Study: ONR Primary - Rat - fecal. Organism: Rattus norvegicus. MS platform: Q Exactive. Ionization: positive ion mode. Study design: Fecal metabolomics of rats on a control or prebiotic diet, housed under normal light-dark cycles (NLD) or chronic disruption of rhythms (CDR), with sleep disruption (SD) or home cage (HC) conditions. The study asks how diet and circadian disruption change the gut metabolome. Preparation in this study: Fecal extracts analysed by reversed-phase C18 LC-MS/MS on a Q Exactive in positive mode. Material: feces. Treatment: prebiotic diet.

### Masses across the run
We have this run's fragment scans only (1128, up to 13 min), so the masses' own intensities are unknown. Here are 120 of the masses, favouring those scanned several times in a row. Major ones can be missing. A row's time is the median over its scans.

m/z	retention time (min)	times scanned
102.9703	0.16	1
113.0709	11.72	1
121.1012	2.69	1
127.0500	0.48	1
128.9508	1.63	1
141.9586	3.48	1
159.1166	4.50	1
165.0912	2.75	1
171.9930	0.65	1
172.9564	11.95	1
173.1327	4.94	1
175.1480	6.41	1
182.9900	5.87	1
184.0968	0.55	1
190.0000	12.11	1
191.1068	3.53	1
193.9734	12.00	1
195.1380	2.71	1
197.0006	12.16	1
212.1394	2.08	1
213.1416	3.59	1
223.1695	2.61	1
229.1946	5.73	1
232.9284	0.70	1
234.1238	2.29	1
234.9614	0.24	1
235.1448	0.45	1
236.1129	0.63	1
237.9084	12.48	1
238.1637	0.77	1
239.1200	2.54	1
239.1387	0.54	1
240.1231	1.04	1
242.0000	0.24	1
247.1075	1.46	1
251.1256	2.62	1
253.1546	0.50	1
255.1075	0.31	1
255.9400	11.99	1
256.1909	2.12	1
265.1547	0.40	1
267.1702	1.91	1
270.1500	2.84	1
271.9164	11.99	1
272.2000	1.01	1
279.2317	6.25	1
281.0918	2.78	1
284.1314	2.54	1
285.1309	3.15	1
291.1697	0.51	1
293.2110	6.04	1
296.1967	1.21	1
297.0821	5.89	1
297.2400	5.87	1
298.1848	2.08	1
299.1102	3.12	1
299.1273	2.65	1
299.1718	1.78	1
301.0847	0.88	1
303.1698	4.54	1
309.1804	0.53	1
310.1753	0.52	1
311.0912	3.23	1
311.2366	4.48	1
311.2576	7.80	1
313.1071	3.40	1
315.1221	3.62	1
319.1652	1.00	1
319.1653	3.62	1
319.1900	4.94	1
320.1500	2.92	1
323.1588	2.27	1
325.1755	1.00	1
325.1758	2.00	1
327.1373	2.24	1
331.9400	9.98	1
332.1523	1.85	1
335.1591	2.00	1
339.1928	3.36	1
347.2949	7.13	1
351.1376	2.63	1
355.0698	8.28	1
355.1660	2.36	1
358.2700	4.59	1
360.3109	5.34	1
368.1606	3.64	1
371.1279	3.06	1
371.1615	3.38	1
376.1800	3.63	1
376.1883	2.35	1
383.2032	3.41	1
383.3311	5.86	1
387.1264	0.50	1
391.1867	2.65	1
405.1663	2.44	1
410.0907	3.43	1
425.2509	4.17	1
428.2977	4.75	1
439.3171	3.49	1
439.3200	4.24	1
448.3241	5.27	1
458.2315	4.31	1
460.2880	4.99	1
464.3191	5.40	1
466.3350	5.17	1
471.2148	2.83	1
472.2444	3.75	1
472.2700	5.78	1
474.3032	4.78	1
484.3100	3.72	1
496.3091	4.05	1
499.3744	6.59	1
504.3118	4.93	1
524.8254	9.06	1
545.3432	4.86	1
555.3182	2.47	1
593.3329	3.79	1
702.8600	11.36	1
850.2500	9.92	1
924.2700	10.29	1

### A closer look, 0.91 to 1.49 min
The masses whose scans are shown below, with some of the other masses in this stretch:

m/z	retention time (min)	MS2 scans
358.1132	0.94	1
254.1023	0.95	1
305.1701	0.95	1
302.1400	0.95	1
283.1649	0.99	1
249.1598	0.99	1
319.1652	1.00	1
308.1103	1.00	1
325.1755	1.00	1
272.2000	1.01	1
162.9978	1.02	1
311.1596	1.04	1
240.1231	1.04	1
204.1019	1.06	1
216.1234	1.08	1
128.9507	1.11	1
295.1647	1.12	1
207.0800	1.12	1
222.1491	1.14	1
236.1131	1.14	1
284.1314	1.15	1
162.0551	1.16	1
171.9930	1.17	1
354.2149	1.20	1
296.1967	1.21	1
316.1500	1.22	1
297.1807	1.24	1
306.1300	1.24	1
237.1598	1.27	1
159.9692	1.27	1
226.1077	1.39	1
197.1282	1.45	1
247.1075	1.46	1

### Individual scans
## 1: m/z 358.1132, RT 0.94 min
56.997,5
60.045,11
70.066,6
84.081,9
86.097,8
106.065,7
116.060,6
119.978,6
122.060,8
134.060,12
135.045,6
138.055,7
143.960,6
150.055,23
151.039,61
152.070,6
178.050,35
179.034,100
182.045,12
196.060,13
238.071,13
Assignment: Ion formula C15H20NO9+; adduct and structure open. Confidence 1.00. Class: Carboxylic acids and derivatives.
Peaks: 238.071 = C11H12NO5+; 196.060 = C9H10NO4+; 182.045 = C8H8NO4+; 179.034 = C9H7O4+; 178.050 = C9H8NO3+; 152.070 = C8H10NO2+; 151.039 = C8H7O3+; 150.055 = C8H8NO2+; 138.055 = C7H8NO2+; 135.045 = C8H7O2+; 134.060 = C8H8NO+; 122.060 = C7H8NO+; 106.065 = C7H8N+; 86.097 = C5H12N+; 84.081 = C5H10N+; 70.066 = C4H8N+; 60.045 = C2H6NO+; 56.997 = C2HO2+

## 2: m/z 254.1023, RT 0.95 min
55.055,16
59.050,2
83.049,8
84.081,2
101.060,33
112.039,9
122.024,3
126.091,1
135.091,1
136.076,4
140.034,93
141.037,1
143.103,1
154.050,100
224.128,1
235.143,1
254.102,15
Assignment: Ion formula C12H16NO5+; adduct and structure open. Confidence 0.99.
Peaks: 254.102 = precursor; 154.050 = C7H8NO3+; 140.034 = C6H6NO3+; 112.039 = C5H6NO2+; 101.060 = C5H9O2+; 83.049 = C5H7O+; 55.055 = C4H7+

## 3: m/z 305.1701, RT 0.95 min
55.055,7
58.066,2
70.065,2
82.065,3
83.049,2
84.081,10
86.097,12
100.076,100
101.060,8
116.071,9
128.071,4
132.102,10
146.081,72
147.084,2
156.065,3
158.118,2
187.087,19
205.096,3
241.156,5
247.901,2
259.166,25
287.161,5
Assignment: Likely formula C13H24N2O6 ([M+H]+, ion C13H25N2O6+). Confidence 0.98. Class: Carboxylic acids and derivatives.
Peaks: 287.161 = C13H23N2O5+; 259.166 = C12H23N2O4+; 241.156 = C12H21N2O3+; 187.087 = C11H11N2O+; 146.081 = C6H12NO3+; 132.102 = C6H14NO2+; 116.071 = C5H10NO2+; 101.060 = C5H9O2+; 100.076 = C5H10NO+; 86.097 = C5H12N+; 84.081 = C5H10N+; 55.055 = C4H7+
Structure candidates for C13H24N2O6 [M+H]+, most likely first: CCC(C)C(NC(=O)C(NC(C)C(=O)O)C(C)O)C(=O)O (in silico) (0.05); CCC(C)C(NC(=O)C(C)NC(C(=O)O)C(C)O)C(=O)O (in silico) (0.05); other (0.90)

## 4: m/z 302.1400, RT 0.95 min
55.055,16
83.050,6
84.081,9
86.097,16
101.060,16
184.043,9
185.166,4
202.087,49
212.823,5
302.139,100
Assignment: Best ion formula, uncertain: C17H20NO4+. A better scan would help confirm this. Confidence 0.64.
Peaks: 302.139 = precursor; 202.087 = C12H12NO2+; 101.060 = C5H9O2+; 86.097 = C5H12N+; 84.081 = C5H10N+; 83.050 = C5H7O+; 55.055 = C4H7+

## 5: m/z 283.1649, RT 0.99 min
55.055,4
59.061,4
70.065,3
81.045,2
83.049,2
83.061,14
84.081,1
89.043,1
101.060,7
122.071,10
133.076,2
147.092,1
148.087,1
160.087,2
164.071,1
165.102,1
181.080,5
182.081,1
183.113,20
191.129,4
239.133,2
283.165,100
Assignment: Ion formula C14H23N2O4+; adduct and structure open. This ion alone may not settle the call. Confidence 0.90.
Peaks: 283.165 = precursor; 191.129 = C9H19O4+; 183.113 = C9H15N2O2+; 165.102 = C9H13N2O+; 164.071 = C9H10NO2+; 133.076 = C8H9N2+; 101.060 = C5H9O2+; 84.081 = C5H10N+; 83.061 = C4H7N2+; 83.049 = C5H7O+; 81.045 = C4H5N2+; 70.065 = C4H8N+; 59.061 = C2H7N2+; 55.055 = C4H7+

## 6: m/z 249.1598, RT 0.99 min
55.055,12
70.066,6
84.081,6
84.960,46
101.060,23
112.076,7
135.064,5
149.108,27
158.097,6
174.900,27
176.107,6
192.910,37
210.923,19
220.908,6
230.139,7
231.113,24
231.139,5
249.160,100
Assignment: Best ion formula, uncertain: C14H21N2O2+. This ion alone may not settle the call.

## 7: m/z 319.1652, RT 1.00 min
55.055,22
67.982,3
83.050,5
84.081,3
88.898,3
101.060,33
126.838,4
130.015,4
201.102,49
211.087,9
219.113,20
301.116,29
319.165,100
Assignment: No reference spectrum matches. No formula scored well. By mass alone: 101.060 C5H9O2+, 84.081 C5H10N+, 83.050 C5H7O+, 55.055 C4H7+.

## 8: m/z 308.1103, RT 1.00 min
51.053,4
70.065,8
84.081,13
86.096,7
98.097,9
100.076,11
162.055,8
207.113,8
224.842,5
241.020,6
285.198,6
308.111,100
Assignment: Ion formula C13H19NNaO6+; adduct and structure open. This ion alone may not settle the call. Confidence 0.96.
Peaks: 308.111 = precursor; 162.055 = C9H8NO2+; 100.076 = C5H10NO+; 98.097 = C6H12N+; 86.096 = C5H12N+; 84.081 = C5H10N+; 70.065 = C4H8N+

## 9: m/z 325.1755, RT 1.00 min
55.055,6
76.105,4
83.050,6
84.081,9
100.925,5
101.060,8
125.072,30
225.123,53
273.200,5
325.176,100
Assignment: Likely formula C16H24N2O5 ([M+H]+, ion C16H25N2O5+). A better scan would help confirm this. Confidence 0.71.
Peaks: 325.176 = precursor; 225.123 = C11H17N2O3+; 125.072 = C6H9N2O+; 101.060 = C5H9O2+; 84.081 = C5H10N+; 83.050 = C5H7O+; 55.055 = C4H7+

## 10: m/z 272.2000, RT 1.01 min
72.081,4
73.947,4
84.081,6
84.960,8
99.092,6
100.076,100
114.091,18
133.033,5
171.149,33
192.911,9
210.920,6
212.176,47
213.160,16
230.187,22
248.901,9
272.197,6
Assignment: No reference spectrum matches. No formula scored well. By mass alone: 114.091 C6H12NO+, 100.076 C5H10NO+, 84.081 C5H10N+.

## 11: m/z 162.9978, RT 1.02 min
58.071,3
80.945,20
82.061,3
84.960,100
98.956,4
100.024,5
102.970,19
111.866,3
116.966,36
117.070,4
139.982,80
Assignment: Reads as inorganic or metal-containing ion. Confidence 0.80.

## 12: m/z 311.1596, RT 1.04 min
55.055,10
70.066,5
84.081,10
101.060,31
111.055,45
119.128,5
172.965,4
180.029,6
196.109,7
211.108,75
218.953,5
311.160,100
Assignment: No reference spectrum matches. Formula candidates: C15H23N2O5+ 0.75. If right, neutral C15H22N2O5, [M+H]+. If C15H23N2O5+: fragments: 211.108 C10H15N2O3+, 180.029 C8H6NO4+, 111.055 C5H7N2O+, 101.060 C5H9O2+, 84.081 C5H10N+, 70.066 C4H8N+, 55.055 C4H7+.

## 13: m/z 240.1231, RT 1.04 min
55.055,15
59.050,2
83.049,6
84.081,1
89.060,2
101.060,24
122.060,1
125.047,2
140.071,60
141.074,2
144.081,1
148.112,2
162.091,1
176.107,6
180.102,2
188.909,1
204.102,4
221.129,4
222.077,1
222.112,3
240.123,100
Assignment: Ion formula C12H18NO4+; adduct and structure open. Confidence 0.99.
Peaks: 240.123 = precursor; 204.102 = C12H14NO2+; 176.107 = C11H14NO+; 140.071 = C7H10NO2+; 101.060 = C5H9O2+; 83.049 = C5H7O+; 55.055 = C4H7+
Structure candidates for C12H17NO4 [M+H]+, most likely first: CCc1c(O)c(=O)ccn1CCCCC(=O)O (in silico) (0.17); other (0.83)

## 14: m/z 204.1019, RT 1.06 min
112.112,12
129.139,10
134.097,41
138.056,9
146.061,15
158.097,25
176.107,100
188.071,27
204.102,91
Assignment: Ion formula C12H14NO2+; adduct and structure open. Confidence 0.98.
Peaks: 204.102 = precursor; 188.071 = C11H10NO2+; 176.107 = C11H14NO+; 158.097 = C11H12N+; 146.061 = C9H8NO+; 138.056 = C7H8NO2+; 134.097 = C9H12N+

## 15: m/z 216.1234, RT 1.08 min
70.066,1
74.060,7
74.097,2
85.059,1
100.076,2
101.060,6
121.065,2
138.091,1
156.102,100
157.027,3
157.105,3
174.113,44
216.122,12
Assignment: Likely formula C10H17NO4 ([M+H]+, ion C10H18NO4+). Confidence 0.73.
Peaks: 216.122 = precursor; 174.113 = C8H16NO3+; 156.102 = C8H14NO2+; 101.060 = C5H9O2+; 74.060 = C3H8NO+

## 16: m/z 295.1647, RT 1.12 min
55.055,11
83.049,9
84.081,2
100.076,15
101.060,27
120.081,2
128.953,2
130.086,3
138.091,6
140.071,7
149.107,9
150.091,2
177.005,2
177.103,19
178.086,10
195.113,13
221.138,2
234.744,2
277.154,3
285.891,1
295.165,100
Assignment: Ion formula C15H23N2O4+; adduct and structure open. Confidence 0.95.
Peaks: 295.165 = precursor; 277.154 = C15H21N2O3+; 195.113 = C10H15N2O2+; 178.086 = C10H12NO2+; 177.103 = C10H13N2O+; 150.091 = C9H12NO+; 149.107 = C9H13N2+; 140.071 = C7H10NO2+; 138.091 = C8H12NO+; 130.086 = C6H12NO2+; 120.081 = C8H10N+; 101.060 = C5H9O2+; 100.076 = C5H10NO+; 84.081 = C5H10N+; 83.049 = C5H7O+; 55.055 = C4H7+

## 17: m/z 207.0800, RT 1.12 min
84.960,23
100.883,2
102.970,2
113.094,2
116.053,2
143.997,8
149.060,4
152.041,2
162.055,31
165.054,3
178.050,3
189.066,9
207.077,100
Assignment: Likely calcium adduct ion: CaC9H15N2O+. Confidence 0.78.

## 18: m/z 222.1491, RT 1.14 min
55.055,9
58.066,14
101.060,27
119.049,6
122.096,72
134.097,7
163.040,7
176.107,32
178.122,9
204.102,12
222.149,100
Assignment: Ion formula C13H20NO2+; adduct and structure open. Confidence 0.96.
Peaks: 222.149 = precursor; 178.122 = C11H16NO+; 176.107 = C11H14NO+; 134.097 = C9H12N+; 122.096 = C8H12N+; 119.049 = C8H7O+; 101.060 = C5H9O2+; 58.066 = C3H8N+; 55.055 = C4H7+

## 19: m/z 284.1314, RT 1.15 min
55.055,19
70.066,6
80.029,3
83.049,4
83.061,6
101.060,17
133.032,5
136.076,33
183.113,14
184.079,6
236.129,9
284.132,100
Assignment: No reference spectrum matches. Formula candidates: C14H22NO3S+ 0.62. If right, neutral C14H21NO3S, [M+H]+. If C14H22NO3S+: fragment formulas: 236.129 C13H18NO3+, 184.079 C9H14NOS+, 136.076 C8H10NO+, 133.032 C5H9O2S+, 101.060 C5H9O2+, 83.049 C5H7O+, 70.066 C4H8N+, 55.055 C4H7+. Neutral losses: CH4S to 236.129.

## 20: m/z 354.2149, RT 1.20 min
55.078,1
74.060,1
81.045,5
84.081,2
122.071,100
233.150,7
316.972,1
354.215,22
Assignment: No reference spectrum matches. No formula scored well. By mass alone: 122.071 C6H8N3+, 81.045 C4H5N2+.

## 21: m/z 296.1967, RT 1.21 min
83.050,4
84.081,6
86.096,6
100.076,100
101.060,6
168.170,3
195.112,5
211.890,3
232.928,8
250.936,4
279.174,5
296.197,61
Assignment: Best ion formula, uncertain: C15H26N3O3+. This ion alone may not settle the call. Confidence 0.60.
Peaks: 296.197 = precursor; 101.060 = C5H9O2+; 100.076 = C5H10NO+; 86.096 = C5H12N+; 84.081 = C5H10N+

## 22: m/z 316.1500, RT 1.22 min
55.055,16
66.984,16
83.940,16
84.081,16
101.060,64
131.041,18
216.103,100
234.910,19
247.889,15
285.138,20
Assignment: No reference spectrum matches. No formula scored well. By mass alone: 101.060 C5H9O2+, 84.081 C5H10N+, 55.055 C4H7+. Possible markers: 84.081 (lysine or pipecolate immonium).

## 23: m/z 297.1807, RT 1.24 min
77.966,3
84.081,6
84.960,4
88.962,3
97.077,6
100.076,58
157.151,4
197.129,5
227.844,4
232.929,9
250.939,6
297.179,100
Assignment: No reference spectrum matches. Formula candidates: C15H25N2O4+ 0.33. By mass alone: 100.076 C5H10NO+, 97.077 C5H9N2+, 84.081 C5H10N+.

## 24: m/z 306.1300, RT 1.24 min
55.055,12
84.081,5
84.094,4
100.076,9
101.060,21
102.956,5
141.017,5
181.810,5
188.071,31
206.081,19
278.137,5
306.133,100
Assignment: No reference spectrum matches. No formula scored well. By mass alone: 101.060 C5H9O2+, 100.076 C5H10NO+, 84.081 C5H10N+, 55.055 C4H7+. Possible markers: 84.081 (lysine or pipecolate immonium).

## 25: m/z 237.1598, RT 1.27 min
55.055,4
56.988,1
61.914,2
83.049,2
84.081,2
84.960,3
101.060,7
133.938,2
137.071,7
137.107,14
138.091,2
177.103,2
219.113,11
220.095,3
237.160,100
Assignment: Best ion formula, uncertain: C13H21N2O2+. A better scan would help confirm this. Confidence 0.69.
Peaks: 237.160 = precursor; 177.103 = C10H13N2O+; 138.091 = C8H12NO+; 137.107 = C8H13N2+; 137.071 = C7H9N2O+; 101.060 = C5H9O2+; 84.081 = C5H10N+; 83.049 = C5H7O+; 55.055 = C4H7+

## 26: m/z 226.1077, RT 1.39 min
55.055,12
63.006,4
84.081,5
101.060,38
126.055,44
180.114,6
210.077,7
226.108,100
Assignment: Likely formula C11H15NO4 ([M+H]+, ion C11H16NO4+). Confidence 0.90.
Peaks: 226.108 = precursor; 210.077 = C10H12NO4+; 126.055 = C6H8NO2+; 101.060 = C5H9O2+; 84.081 = C5H10N+; 55.055 = C4H7+
Structure candidates for C11H15NO4 [M+H]+, most likely first: 5-(3-hydroxy-2-methyl-4-oxo-1-pyridinyl)pentanoic acid, Cc1c(O)c(=O)ccn1CCCCC(=O)O (0.12); Cc1cc(O)cc(=O)n1CCCCC(=O)O (in silico) (0.06); other (0.82)

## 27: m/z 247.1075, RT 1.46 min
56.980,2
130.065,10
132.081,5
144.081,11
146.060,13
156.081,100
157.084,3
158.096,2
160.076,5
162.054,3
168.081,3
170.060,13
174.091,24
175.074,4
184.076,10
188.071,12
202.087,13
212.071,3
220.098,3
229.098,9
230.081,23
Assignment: Likely formula C13H14N2O3 ([M+H]+, ion C13H15N2O3+). Confidence 0.94.
Peaks: 230.081 = C13H12NO3+; 229.098 = C13H13N2O2+; 202.087 = C12H12NO2+; 188.071 = C11H10NO2+; 184.076 = C12H10NO+; 174.091 = C11H12NO+; 170.060 = C11H8NO+; 160.076 = C10H10NO+; 156.081 = C11H10N+; 146.060 = C9H8NO+; 144.081 = C10H10N+; 132.081 = C9H10N+; 130.065 = C9H8N+
Structure candidates for C13H14N2O3 [M+H]+, most likely first: O=C(O)C1Cc2c([nH]c3ccccc23)C(CO)N1 (0.43); 2-amino-5-(1H-indol-3-yl)-4-oxopentanoic acid, NC(CC(=O)Cc1c[nH]c2ccccc12)C(=O)O (0.04); other (0.53)

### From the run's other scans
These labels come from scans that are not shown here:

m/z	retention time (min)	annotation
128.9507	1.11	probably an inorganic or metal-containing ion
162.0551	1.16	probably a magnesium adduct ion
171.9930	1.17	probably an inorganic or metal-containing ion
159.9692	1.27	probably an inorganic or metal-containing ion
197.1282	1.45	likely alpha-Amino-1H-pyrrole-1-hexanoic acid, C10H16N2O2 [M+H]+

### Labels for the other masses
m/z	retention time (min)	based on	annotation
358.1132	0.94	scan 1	C15H20NO9+
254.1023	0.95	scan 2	C12H16NO5+
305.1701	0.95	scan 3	probably C13H24N2O6 [M+H]+
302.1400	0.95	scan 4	tentatively C17H20NO4+
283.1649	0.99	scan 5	probably C14H23N2O4+
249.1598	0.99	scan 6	tentatively C14H21N2O2+
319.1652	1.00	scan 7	unknown
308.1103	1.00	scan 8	probably C13H19NNaO6+
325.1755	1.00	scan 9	probably C16H24N2O5 [M+H]+
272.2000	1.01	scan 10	unknown
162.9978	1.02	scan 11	probably an inorganic or metal-containing ion
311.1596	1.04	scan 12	unknown
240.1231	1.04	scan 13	C12H18NO4+
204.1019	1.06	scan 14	C12H14NO2+
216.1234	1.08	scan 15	probably C10H17NO4 [M+H]+
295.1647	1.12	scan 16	C15H23N2O4+
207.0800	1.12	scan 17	probably a calcium adduct ion
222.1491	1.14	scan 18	C13H20NO2+
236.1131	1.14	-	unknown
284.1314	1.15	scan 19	unknown
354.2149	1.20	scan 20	unknown
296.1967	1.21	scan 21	tentatively C15H26N3O3+
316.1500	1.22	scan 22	unknown
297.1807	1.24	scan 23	unknown
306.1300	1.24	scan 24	unknown
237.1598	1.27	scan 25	tentatively C13H21N2O2+
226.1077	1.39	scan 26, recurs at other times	probably C11H15NO4 [M+H]+ (perhaps background, or a peak's tail)
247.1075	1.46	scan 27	probably C13H14N2O3 [M+H]+